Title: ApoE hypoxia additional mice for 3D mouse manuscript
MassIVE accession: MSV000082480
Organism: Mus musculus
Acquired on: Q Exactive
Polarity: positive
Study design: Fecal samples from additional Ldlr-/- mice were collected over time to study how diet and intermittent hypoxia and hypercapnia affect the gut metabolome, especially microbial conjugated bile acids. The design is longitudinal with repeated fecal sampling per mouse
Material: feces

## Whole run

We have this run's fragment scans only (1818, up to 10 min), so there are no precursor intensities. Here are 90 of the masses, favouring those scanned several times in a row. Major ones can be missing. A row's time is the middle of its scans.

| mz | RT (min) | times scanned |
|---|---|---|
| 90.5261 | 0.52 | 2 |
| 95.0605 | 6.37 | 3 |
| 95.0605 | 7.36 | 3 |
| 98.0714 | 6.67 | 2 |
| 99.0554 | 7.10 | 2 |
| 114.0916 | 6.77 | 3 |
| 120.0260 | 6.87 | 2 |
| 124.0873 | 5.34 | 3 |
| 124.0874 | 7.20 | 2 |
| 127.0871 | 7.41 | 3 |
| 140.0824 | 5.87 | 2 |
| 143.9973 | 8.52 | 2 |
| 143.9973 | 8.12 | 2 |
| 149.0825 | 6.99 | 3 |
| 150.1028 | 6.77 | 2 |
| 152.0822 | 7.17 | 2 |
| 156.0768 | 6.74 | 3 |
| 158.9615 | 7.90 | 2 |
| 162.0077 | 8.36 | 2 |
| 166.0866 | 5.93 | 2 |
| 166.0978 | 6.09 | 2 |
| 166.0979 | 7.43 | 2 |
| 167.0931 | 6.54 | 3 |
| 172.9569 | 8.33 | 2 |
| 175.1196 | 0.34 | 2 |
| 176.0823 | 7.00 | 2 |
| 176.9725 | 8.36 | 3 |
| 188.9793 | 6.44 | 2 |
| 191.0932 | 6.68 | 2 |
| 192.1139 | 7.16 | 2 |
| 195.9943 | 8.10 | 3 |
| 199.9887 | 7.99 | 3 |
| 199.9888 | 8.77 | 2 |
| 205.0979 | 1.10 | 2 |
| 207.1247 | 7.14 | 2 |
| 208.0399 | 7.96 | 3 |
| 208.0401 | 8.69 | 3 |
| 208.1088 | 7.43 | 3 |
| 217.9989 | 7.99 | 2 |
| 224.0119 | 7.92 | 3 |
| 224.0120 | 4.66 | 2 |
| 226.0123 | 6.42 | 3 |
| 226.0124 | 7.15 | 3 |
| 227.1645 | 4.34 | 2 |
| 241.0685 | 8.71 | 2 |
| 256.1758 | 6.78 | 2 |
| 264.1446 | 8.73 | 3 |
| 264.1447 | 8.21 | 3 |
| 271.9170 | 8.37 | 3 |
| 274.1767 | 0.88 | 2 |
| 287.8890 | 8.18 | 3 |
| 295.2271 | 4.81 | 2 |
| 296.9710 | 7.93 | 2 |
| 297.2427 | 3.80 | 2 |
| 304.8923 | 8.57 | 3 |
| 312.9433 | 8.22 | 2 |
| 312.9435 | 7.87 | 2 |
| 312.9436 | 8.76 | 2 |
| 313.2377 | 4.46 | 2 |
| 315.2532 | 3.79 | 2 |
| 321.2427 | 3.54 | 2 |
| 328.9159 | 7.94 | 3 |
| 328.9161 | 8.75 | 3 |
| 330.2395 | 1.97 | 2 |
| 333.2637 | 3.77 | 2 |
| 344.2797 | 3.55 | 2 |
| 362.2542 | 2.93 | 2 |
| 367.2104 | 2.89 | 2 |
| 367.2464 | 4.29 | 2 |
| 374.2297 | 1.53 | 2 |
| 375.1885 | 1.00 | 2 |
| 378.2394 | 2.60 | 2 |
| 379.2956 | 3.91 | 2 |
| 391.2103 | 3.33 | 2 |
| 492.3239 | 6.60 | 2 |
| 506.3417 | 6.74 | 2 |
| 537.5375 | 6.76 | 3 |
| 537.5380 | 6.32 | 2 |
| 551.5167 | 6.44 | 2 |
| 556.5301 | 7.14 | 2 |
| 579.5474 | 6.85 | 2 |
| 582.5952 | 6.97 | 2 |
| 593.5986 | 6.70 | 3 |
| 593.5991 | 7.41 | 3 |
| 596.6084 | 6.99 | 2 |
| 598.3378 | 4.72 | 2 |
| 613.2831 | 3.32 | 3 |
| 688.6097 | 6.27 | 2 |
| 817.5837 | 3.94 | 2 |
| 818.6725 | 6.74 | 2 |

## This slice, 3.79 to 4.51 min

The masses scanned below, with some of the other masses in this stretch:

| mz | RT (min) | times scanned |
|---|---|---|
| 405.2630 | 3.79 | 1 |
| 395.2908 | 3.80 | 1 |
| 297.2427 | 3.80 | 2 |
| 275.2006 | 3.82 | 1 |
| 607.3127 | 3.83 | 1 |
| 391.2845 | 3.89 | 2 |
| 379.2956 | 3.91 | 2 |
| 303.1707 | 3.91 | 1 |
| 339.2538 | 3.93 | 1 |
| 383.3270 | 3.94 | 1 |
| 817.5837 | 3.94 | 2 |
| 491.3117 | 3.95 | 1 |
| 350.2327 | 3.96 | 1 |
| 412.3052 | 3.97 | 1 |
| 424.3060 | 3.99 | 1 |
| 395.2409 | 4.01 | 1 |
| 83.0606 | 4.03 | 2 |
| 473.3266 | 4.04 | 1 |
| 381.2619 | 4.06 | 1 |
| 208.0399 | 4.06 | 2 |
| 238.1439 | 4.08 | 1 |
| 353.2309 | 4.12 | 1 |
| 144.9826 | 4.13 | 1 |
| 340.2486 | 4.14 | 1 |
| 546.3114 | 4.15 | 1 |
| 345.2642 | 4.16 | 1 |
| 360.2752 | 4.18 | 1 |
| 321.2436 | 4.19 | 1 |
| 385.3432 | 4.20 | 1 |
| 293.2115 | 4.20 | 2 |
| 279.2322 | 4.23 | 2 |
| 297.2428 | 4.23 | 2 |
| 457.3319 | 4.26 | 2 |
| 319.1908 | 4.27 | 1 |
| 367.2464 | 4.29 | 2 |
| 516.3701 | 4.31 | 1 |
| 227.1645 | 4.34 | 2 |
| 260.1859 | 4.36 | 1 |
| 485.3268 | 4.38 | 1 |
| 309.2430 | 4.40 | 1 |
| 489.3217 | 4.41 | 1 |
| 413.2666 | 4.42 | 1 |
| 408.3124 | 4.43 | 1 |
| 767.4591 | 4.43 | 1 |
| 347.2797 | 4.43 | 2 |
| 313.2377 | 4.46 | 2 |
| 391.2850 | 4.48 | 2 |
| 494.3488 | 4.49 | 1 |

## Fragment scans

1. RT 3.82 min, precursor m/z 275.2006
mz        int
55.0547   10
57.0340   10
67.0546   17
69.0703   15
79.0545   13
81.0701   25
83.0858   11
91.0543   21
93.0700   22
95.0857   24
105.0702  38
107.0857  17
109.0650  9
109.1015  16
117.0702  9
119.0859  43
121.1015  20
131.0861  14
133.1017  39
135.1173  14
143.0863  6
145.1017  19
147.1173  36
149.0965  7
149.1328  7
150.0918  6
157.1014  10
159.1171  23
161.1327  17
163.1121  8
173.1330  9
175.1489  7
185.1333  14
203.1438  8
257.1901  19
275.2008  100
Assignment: Composition C18H27O2+; not identified further. (p = 1.00). Likely class: Fatty Acyls.
Peak formulas, by exact mass: 55.0547 C4H7+; 57.0340 C3H5O+; 67.0546 C5H7+; 69.0703 C5H9+; 79.0545 C6H7+; 81.0701 C6H9+; 83.0858 C6H11+; 91.0543 C7H7+; 93.0700 C7H9+; 95.0857 C7H11+; 105.0702 C8H9+; 107.0857 C8H11+; 109.0650 C7H9O+; 109.1015 C8H13+; 117.0702 C9H9+; 119.0859 C9H11+; 121.1015 C9H13+; 131.0861 C10H11+; 133.1017 C10H13+; 135.1173 C10H15+; 143.0863 C11H11+; 145.1017 C11H13+; 147.1173 C11H15+; 149.0965 C10H13O+; 149.1328 C11H17+; 157.1014 C12H13+; 159.1171 C12H15+; 161.1327 C12H17+; 163.1121 C11H15O+; 173.1330 C13H17+; 175.1489 C13H19+; 185.1333 C14H17+ loss of C4H10O2; 203.1438 C14H19O+ loss of C4H8O; 257.1901 C18H25O+ loss of H2O; 275.2008 precursor

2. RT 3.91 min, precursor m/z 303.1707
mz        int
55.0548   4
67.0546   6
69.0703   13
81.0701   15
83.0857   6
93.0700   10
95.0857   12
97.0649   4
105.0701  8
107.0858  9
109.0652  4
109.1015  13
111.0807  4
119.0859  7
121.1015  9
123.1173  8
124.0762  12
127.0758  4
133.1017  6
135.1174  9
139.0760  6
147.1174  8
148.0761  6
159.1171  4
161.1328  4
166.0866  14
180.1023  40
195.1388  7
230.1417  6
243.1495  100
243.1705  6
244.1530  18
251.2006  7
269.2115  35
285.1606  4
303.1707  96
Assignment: Ion C17H23N2O3+, likely [M+H]+ of C17H22N2O3; structure open. (p = 0.81).
Peak formulas, by exact mass: 55.0548 C4H7+; 67.0546 C5H7+; 69.0703 C5H9+; 81.0701 C6H9+; 83.0857 C6H11+; 93.0700 C7H9+; 95.0857 C7H11+; 105.0701 C8H9+; 107.0858 C8H11+; 109.1015 C8H13+; 111.0807 C7H11O+; 119.0859 C9H11+; 121.1015 C9H13+; 123.1173 C9H15+; 124.0762 C7H10NO+; 127.0758 C7H11O2+; 133.1017 C10H13+; 135.1174 C10H15+; 139.0760 C8H11O2+; 147.1174 C11H15+; 148.0761 C9H10NO+; 159.1171 C12H15+; 161.1328 C12H17+; 166.0866 C9H12NO2+; 180.1023 C10H14NO2+; 195.1388 C12H19O2+; 243.1495 C15H19N2O+ loss of C2H4O2; 303.1707 precursor
Candidates for C17H22N2O3 [M+H]+, with the chance of each: CCC1=C(C)C(=O)NC1=Cc1[nH]c(C)c(CCC(=O)O)c1C 0.14; C=CC1=C(C)C(Cc2[nH]cc(CCC(=O)OC)c2C)NC1=O 0.05; CCC1=C(C)C(=O)NC1=Cc1cc(C)c(CCCC(=O)O)[nH]1 0.03; other 0.78

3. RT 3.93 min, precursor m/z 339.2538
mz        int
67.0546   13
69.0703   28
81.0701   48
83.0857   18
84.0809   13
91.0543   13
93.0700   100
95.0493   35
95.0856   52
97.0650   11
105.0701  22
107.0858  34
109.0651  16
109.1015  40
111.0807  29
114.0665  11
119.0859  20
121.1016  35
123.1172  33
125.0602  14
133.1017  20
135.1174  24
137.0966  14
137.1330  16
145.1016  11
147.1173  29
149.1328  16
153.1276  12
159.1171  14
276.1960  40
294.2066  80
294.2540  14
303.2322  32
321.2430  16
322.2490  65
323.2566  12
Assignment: Mass differences fit H2O to 321.2430, 2 H2O to 303.2322. Fragments with one fitting formula: 153.1276 C10H17O+, 149.1328 C11H17+, 147.1173 C11H15+, 137.1330 C10H17+, 137.0966 C9H13O+, 135.1174 C10H15+, 133.1017 C10H13+, 125.0602 C7H9O2+, 123.1172 C9H15+, 121.1016 C9H13+, 119.0859 C9H11+, 114.0665 C4H8N3O+, 111.0807 C7H11O+, 109.1015 C8H13+, 109.0651 C7H9O+, 107.0858 C8H11+, 105.0701 C8H9+, 97.0650 C6H9O+, 95.0856 C7H11+, 95.0493 C6H7O+, 93.0700 C7H9+, 91.0543 C7H7+, 84.0809 C5H10N+, 83.0857 C6H11+, 81.0701 C6H9+, 69.0703 C5H9+, 67.0546 C5H7+. No formula scored well. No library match.

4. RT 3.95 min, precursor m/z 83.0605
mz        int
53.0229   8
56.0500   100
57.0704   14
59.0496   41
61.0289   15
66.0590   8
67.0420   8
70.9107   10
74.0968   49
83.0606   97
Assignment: Tentatively Fomepizole, Cc1cn[nH]c1 (C4H6N2, [M+H]+).

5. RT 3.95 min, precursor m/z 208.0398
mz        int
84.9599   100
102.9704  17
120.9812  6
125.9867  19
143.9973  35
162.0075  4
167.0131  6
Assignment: Probably not a sample metabolite as such: calcium adduct ion, CaC7H10N3O2+. (p = 0.80)

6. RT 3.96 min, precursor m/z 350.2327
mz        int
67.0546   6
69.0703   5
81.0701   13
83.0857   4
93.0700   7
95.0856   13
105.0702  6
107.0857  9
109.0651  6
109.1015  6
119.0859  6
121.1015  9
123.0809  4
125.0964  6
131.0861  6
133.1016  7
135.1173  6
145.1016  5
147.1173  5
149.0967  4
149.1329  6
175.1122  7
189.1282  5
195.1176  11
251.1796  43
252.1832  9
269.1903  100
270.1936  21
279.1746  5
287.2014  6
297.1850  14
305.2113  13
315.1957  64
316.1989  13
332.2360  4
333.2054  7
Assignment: Tentatively CC(C)(O)c1ccc2c(c1)C(O)CC1C(C)(C(=O)O)CCCC21C or a related isomer (C20H28O4, [M+NH4]+). (p = 0.63).
Peak formulas, by exact mass: 67.0546 C5H7+; 69.0703 C5H9+; 81.0701 C6H9+; 83.0857 C6H11+; 93.0700 C7H9+; 95.0856 C7H11+; 105.0702 C8H9+; 107.0857 C8H11+; 109.0651 C7H9O+; 109.1015 C8H13+; 119.0859 C9H11+; 121.1015 C9H13+; 125.0964 C8H13O+; 131.0861 C10H11+; 133.1016 C10H13+; 135.1173 C10H15+; 145.1016 C11H13+; 147.1173 C11H15+; 149.1329 C11H17+; 175.1122 C12H15O+; 189.1282 C13H17O+; 251.1796 C19H23+; 269.1903 C19H25O+; 279.1746 C20H23O+; 287.2014 C19H27O2+ loss of CH5NO2; 297.1850 C20H25O2+ loss of 2 H2O + NH3; 305.2113 C19H29O3+ loss of CH3NO; 315.1957 C20H27O3+ loss of H2O + NH3
Candidates for C20H28O4 [M+NH4]+, with the chance of each: CC(C)(O)c1ccc2c(c1)C(O)CC1C(C)(C(=O)O)CCCC21C 0.27; CC(CO)c1ccc2c(c1)C(O)CC1C(C)(C(=O)O)CCCC21C 0.12; 1beta,7beta-Dihydroxydehydroabietic acid, CC(C)c1ccc2c(c1)C(O)CC1C(C)(C(=O)O)CCC(O)C21C 0.05; CC(C)(O)c1ccc2c(c1)CCC1C(C)(C(=O)O)CCC(O)C21C 0.03; CC(O)(CO)c1ccc2c(c1)CCC1C(C)(C(=O)O)CCCC21C 0.03; other 0.50

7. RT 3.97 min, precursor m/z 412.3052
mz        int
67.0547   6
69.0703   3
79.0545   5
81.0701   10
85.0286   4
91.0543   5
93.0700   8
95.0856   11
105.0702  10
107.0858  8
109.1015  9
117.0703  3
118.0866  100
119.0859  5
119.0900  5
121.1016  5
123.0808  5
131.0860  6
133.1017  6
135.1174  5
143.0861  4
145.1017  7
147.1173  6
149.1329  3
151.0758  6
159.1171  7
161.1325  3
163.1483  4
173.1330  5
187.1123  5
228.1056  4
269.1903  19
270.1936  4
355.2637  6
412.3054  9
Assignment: Tentative composition C23H42NO5+. (p = 0.80).
Peak formulas, by exact mass: 67.0547 C5H7+; 79.0545 C6H7+; 81.0701 C6H9+; 91.0543 C7H7+; 93.0700 C7H9+; 95.0856 C7H11+; 105.0702 C8H9+; 107.0858 C8H11+; 109.1015 C8H13+; 118.0866 C5H12NO2+; 119.0859 C9H11+; 121.1016 C9H13+; 123.0808 C8H11O+; 131.0860 C10H11+; 133.1017 C10H13+; 135.1174 C10H15+; 145.1017 C11H13+; 147.1173 C11H15+; 151.0758 C9H11O2+; 159.1171 C12H15+; 173.1330 C13H17+; 187.1123 C13H15O+; 412.3054 precursor

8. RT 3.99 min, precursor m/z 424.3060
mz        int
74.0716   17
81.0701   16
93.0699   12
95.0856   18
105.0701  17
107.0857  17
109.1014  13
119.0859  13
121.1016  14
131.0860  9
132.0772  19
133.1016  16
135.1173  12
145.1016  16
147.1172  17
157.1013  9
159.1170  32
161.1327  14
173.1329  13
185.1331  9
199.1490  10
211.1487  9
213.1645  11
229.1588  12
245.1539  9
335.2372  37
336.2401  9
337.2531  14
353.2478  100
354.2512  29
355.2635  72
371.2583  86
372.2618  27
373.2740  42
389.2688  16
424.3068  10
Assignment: Tentatively 3-alpha-7-beta-12-keto, CC(CCC(=O)O)C1CCC2C3C(O)CC4CC(O)CCC4(C)C3CC(=O)C12C or a related isomer (C24H38O5, [M+NH4]+). (p = 0.64). Likely class: Steroids and steroid derivatives.
Peak formulas, by exact mass: 81.0701 C6H9+; 93.0699 C7H9+; 95.0856 C7H11+; 105.0701 C8H9+; 107.0857 C8H11+; 109.1014 C8H13+; 119.0859 C9H11+; 121.1016 C9H13+; 131.0860 C10H11+; 133.1016 C10H13+; 135.1173 C10H15+; 145.1016 C11H13+; 147.1172 C11H15+; 157.1013 C12H13+; 159.1170 C12H15+; 161.1327 C12H17+; 173.1329 C13H17+; 185.1331 C14H17+; 199.1490 C15H19+; 211.1487 C16H19+; 213.1645 C16H21+; 229.1588 C16H21O+; 335.2372 C24H31O+; 353.2478 C24H33O2+; 371.2583 C24H35O3+ loss of 2 H2O + NH3; 389.2688 C24H37O4+ loss of H2O + NH3; 424.3068 precursor
Candidates for C24H38O5 [M+NH4]+, with the chance of each: 3-alpha-7-beta-12-keto, CC(CCC(=O)O)C1CCC2C3C(O)CC4CC(O)CCC4(C)C3CC(=O)C12C 0.16; CC(CCC(=O)O)C1CCC2C3C(O)C(=O)C4CC(O)CCC4(C)C3CCC12C 0.08; CC(CCC(=O)O)C1CCC2C3CCC4CC(O)CCC4(C)C3CC(=O)OC12C 0.06; CC(CCC(=O)O)C1CCC2C3C(O)CC4CC(O)CCC4(C)C3C(=O)CC12C 0.04; 3alpha,12beta-Dihydroxy-11-oxo-5beta-cholan-24-oic Acid, CC(CCC(=O)O)C1CCC2C3CCC4CC(O)CCC4(C)C3C(=O)C(O)C12C 0.04; other 0.62

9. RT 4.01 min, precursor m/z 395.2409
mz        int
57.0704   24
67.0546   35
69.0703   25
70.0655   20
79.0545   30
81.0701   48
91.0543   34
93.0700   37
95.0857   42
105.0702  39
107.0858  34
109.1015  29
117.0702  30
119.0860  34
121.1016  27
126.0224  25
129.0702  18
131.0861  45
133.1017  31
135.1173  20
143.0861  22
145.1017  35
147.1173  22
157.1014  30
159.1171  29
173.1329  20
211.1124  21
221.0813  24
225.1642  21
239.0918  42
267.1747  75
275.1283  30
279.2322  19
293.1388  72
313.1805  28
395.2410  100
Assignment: Fragments with one fitting formula: 173.1329 C13H17+, 159.1171 C12H15+, 157.1014 C12H13+, 147.1173 C11H15+, 145.1017 C11H13+, 143.0861 C11H11+, 135.1173 C10H15+, 133.1017 C10H13+, 131.0861 C10H11+, 129.0702 C10H9+, 121.1016 C9H13+, 119.0860 C9H11+, 117.0702 C9H9+, 109.1015 C8H13+, 107.0858 C8H11+, 105.0702 C8H9+, 95.0857 C7H11+, 93.0700 C7H9+, 91.0543 C7H7+, 81.0701 C6H9+, 79.0545 C6H7+, 70.0655 C4H8N+, 69.0703 C5H9+, 67.0546 C5H7+, 57.0704 C4H9+. Often a marker: 91.0543 (benzyl or tropylium), 70.0655 (proline immonium); isomers are possible. No formula scored well. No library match.

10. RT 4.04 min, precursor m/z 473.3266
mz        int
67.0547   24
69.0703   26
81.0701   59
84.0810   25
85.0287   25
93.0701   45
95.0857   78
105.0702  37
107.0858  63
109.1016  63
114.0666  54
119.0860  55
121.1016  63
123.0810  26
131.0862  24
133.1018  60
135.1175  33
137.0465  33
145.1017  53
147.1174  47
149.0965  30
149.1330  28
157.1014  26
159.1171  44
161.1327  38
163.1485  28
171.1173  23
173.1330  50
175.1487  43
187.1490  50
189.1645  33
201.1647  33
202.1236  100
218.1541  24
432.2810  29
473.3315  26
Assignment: Fragments with one fitting formula: 173.1330 C13H17+, 171.1173 C13H15+, 163.1485 C12H19+, 161.1327 C12H17+, 159.1171 C12H15+, 157.1014 C12H13+, 149.1330 C11H17+, 149.0965 C10H13O+, 147.1174 C11H15+, 145.1017 C11H13+, 137.0465 C5H5N4O+, 135.1175 C10H15+, 133.1018 C10H13+, 131.0862 C10H11+, 123.0810 C8H11O+, 121.1016 C9H13+, 119.0860 C9H11+, 114.0666 C4H8N3O+, 109.1016 C8H13+, 107.0858 C8H11+, 105.0702 C8H9+, 95.0857 C7H11+, 93.0701 C7H9+, 85.0287 C4H5O2+, 84.0810 C5H10N+, 81.0701 C6H9+, 69.0703 C5H9+, 67.0547 C5H7+. Often a marker: 84.0810 (lysine or pipecolate immonium); isomers are possible. No formula scored well. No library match.

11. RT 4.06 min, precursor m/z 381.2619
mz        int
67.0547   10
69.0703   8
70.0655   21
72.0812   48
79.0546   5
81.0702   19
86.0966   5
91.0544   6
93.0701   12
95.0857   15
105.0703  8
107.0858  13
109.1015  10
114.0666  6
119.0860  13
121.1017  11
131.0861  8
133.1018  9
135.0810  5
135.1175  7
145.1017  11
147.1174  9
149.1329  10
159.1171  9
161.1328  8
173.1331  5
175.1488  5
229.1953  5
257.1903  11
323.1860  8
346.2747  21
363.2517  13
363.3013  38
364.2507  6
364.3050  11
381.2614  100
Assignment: Mass differences fit H2O to 363.2517. Fragments with one fitting formula: 173.1331 C13H17+, 161.1328 C12H17+, 159.1171 C12H15+, 149.1329 C11H17+, 147.1174 C11H15+, 145.1017 C11H13+, 135.1175 C10H15+, 135.0810 C9H11O+, 133.1018 C10H13+, 131.0861 C10H11+, 121.1017 C9H13+, 119.0860 C9H11+, 114.0666 C4H8N3O+, 109.1015 C8H13+, 107.0858 C8H11+, 105.0703 C8H9+, 95.0857 C7H11+, 93.0701 C7H9+, 91.0544 C7H7+, 86.0966 C5H12N+, 81.0702 C6H9+, 79.0546 C6H7+, 72.0812 C4H10N+, 70.0655 C4H8N+, 69.0703 C5H9+, 67.0547 C5H7+. Often a marker: 70.0655 (proline immonium); isomers are possible. No formula scored well. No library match.

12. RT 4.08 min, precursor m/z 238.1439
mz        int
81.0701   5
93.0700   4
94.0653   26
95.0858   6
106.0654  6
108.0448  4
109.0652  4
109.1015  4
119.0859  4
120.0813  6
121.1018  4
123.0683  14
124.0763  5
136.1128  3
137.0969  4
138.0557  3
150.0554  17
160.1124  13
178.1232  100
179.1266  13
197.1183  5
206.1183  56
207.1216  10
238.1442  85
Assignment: Ion C13H20NO3+, likely [M+H]+ of C13H19NO3; structure open. (p = 0.81).
Peak formulas, by exact mass: 81.0701 C6H9+; 94.0653 C6H8N+; 95.0858 C7H11+; 106.0654 C7H8N+; 109.1015 C8H13+; 119.0859 C9H11+; 120.0813 C8H10N+; 121.1018 C9H13+; 123.0683 C7H9NO+•; 124.0763 C7H10NO+; 137.0969 C9H13O+; 150.0554 C8H8NO2+ loss of C5H12O; 160.1124 C11H14N+ loss of C2H6O3; 178.1232 C11H16NO+ loss of C2H4O2; 197.1183 C11H17O3+ loss of C2H3N; 206.1183 C12H16NO2+ loss of CH4O; 238.1442 precursor

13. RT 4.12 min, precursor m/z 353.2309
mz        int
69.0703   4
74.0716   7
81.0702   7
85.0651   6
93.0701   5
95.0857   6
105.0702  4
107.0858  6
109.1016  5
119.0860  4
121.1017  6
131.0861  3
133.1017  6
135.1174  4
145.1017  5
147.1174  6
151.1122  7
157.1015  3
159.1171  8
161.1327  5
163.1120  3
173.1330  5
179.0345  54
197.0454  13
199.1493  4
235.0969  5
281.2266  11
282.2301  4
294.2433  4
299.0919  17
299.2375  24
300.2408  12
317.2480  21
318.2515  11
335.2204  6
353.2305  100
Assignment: Mass differences fit H2O to 335.2204. Fragments with one fitting formula: 173.1330 C13H17+, 163.1120 C11H15O+, 161.1327 C12H17+, 159.1171 C12H15+, 157.1015 C12H13+, 151.1122 C10H15O+, 147.1174 C11H15+, 145.1017 C11H13+, 135.1174 C10H15+, 133.1017 C10H13+, 131.0861 C10H11+, 121.1017 C9H13+, 119.0860 C9H11+, 109.1016 C8H13+, 107.0858 C8H11+, 105.0702 C8H9+, 95.0857 C7H11+, 93.0701 C7H9+, 85.0651 C5H9O+, 81.0702 C6H9+, 74.0716 C2H8N3+, 69.0703 C5H9+. No formula scored well. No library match.

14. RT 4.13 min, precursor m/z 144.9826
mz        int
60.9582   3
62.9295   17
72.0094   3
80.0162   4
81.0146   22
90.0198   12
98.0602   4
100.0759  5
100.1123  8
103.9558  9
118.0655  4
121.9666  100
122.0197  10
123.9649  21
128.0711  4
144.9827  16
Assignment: Reads as inorganic or metal-containing ion. This scan alone may not settle the call. (p = 0.78)

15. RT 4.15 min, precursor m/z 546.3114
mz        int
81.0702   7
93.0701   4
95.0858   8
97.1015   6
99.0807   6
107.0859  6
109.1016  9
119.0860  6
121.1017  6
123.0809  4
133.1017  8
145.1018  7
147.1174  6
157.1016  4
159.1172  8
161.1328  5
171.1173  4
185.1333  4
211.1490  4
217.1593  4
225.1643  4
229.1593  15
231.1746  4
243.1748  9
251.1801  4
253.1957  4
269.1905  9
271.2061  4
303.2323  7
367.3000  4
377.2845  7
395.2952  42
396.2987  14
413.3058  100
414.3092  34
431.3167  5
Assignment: Tentative composition C27H48NO8S+.

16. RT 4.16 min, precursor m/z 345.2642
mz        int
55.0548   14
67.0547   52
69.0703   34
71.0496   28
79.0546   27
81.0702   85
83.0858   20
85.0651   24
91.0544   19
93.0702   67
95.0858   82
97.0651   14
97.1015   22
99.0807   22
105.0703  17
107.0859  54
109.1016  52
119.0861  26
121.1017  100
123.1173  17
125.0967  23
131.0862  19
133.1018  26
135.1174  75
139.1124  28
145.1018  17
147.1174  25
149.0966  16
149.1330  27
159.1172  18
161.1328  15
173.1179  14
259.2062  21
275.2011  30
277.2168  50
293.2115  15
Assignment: Tentatively the lipid FA 18:1;O3 methyl ester (C19H36O5, [M+H]+). (p = 0.51).
Peak formulas, by exact mass: 55.0548 C4H7+; 67.0547 C5H7+; 69.0703 C5H9+; 71.0496 C4H7O+; 79.0546 C6H7+; 81.0702 C6H9+; 83.0858 C6H11+; 85.0651 C5H9O+; 91.0544 C7H7+; 93.0702 C7H9+; 95.0858 C7H11+; 97.0651 C6H9O+; 97.1015 C7H13+; 99.0807 C6H11O+; 105.0703 C8H9+; 107.0859 C8H11+; 109.1016 C8H13+; 119.0861 C9H11+; 121.1017 C9H13+; 123.1173 C9H15+; 125.0967 C8H13O+; 131.0862 C10H11+; 133.1018 C10H13+; 135.1174 C10H15+; 139.1124 C9H15O+; 145.1018 C11H13+; 147.1174 C11H15+; 149.0966 C10H13O+; 149.1330 C11H17+; 159.1172 C12H15+; 161.1328 C12H17+; 173.1179 C9H17O3+; 259.2062 C18H27O+; 275.2011 C18H27O2+; 277.2168 C18H29O2+; 293.2115 C18H29O3+

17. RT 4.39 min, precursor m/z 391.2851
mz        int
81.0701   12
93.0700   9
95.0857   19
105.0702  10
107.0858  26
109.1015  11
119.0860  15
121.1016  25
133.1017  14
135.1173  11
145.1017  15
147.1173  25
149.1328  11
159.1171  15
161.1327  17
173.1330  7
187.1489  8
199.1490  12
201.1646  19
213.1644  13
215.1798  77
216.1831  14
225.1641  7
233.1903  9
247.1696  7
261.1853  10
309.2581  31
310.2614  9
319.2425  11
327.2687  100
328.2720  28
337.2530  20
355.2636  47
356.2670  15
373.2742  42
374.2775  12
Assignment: Putatively 12-Ketolithocholic acid (C24H38O4, [M+H]+): CC(CCC(=O)O)C1CCC2C3CCC4CC(O)CCC4(C)C3CC(=O)C12C Isomers are not excluded. Compound class: Lipids and lipid-like molecules / Steroids and steroid derivatives.
Peak formulas, by exact mass: 95.0857 C7H11+; 105.0702 C8H9+; 107.0858 C8H11+; 109.1015 C8H13+; 119.0860 C9H11+; 121.1016 C9H13+; 133.1017 C10H13+; 135.1173 C10H15+; 145.1017 C11H13+; 147.1173 C11H15+; 149.1328 C11H17+; 159.1171 C12H15+; 161.1327 C12H17+; 173.1330 C13H17+; 187.1489 C14H19+; 199.1490 C15H19+; 201.1646 C15H21+; 213.1644 C16H21+; 215.1798 C16H23+; 247.1696 C16H23O2+; 261.1853 C17H25O2+; 309.2581 C23H33+; 319.2425 C24H31+; 327.2687 C23H35O+ loss of CH2O2 + H2O; 337.2530 C24H33O+ loss of 3 H2O; 355.2636 C24H35O2+ loss of 2 H2O; 373.2742 C24H37O3+ loss of H2O

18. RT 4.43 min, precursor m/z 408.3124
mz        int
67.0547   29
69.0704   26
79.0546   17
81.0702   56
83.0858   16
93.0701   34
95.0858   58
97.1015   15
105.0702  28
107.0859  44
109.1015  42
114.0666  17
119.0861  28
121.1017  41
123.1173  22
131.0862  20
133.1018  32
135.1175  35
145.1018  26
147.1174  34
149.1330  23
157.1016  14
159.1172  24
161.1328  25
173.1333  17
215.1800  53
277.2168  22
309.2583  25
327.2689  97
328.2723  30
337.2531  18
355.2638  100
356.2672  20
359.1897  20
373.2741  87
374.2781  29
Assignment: Elutes with scan 17, and together they fit one molecule, C24H38O4, as [M+H]+ there and [M+NH4]+ here. C24H38O4, [M+NH4]+: 12-Ketolithocholic acid or an isomer (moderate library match). CC(CCC(=O)O)C1CCC2C3CCC4CC(O)CCC4(C)C3CC(=O)C12C. Belongs to Steroids and steroid derivatives.
Peak formulas, by exact mass: 67.0547 C5H7+; 69.0704 C5H9+; 79.0546 C6H7+; 81.0702 C6H9+; 83.0858 C6H11+; 93.0701 C7H9+; 95.0858 C7H11+; 105.0702 C8H9+; 107.0859 C8H11+; 109.1015 C8H13+; 119.0861 C9H11+; 121.1017 C9H13+; 131.0862 C10H11+; 133.1018 C10H13+; 135.1175 C10H15+; 145.1018 C11H13+; 147.1174 C11H15+; 149.1330 C11H17+; 157.1016 C12H13+; 159.1172 C12H15+; 161.1328 C12H17+; 173.1333 C13H17+; 215.1800 C16H23+; 309.2583 C23H33+; 337.2531 C24H33O+; 355.2638 C24H35O2+ loss of 2 H2O + NH3; 373.2741 C24H37O3+ loss of H2O + NH3

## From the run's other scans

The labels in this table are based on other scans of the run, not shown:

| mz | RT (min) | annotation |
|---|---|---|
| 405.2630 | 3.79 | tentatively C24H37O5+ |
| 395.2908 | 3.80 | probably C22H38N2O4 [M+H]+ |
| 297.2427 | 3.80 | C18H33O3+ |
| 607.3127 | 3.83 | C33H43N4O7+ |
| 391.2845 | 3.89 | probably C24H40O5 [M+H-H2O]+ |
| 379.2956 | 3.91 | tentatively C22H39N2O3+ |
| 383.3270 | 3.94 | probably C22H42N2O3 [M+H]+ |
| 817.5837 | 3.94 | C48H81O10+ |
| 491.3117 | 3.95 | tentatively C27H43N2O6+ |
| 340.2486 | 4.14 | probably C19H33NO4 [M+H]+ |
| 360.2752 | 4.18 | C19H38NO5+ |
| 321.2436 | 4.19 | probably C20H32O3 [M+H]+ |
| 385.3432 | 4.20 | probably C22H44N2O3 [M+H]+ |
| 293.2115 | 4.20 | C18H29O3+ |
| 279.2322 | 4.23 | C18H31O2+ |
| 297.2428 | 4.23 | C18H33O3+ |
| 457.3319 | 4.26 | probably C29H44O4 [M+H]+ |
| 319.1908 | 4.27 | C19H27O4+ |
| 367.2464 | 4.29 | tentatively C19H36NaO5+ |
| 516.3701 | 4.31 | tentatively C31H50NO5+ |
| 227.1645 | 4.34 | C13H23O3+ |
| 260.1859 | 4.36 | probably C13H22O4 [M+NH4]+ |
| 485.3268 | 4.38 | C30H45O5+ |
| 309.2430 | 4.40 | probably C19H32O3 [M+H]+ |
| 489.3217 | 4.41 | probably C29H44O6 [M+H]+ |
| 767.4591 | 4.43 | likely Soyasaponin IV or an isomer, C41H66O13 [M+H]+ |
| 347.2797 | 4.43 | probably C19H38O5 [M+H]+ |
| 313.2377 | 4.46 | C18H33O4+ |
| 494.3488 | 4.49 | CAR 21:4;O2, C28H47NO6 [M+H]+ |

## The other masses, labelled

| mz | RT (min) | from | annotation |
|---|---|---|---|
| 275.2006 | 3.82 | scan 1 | C18H27O2+ |
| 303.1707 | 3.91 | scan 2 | probably C17H22N2O3 [M+H]+ |
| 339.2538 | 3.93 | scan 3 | unassigned |
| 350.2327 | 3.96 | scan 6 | tentatively CC(C)(O)c1ccc2c(c1)C(O)CC1C(C)(C(=O)O)CCCC21C or an isomer, C20H28O4 [M+NH4]+ |
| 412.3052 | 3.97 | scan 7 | tentatively C23H42NO5+ |
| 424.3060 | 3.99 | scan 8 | tentatively 3-alpha-7-beta-12-keto or an isomer, C24H38O5 [M+NH4]+ |
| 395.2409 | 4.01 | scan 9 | unassigned |
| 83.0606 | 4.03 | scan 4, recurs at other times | tentatively Fomepizole, C4H6N2 [M+H]+ (perhaps background, or a peak's tail) |
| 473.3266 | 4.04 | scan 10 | unassigned |
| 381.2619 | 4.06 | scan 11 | unassigned |
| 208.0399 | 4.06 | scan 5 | probably a calcium adduct ion |
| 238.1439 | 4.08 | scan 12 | probably C13H19NO3 [M+H]+ |
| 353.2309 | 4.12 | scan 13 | unassigned |
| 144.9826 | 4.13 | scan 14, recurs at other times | probably an inorganic or metal-containing ion (perhaps background, or a peak's tail) |
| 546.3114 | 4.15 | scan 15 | tentatively C27H48NO8S+ |
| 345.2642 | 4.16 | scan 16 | tentatively FA 18:1;O3 methyl ester, C19H36O5 [M+H]+ |
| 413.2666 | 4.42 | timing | probably [M+Na]+ of the molecule that gives 391.2850 (putatively 12-Ketolithocholic acid) |
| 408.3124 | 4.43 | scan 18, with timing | probably [M+NH4]+ of the molecule that gives 391.2850 (putatively 12-Ketolithocholic acid) |
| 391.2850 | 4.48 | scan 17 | putatively 12-Ketolithocholic acid, C24H38O4 [M+H]+ |

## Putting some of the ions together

- At 4.48 min, 3 masses probably come from one molecule, putatively 12-Ketolithocholic acid (C24H38O4): 391.2850 [M+H]+, 413.2666 [M+Na]+ and 408.3124 [M+NH4]+.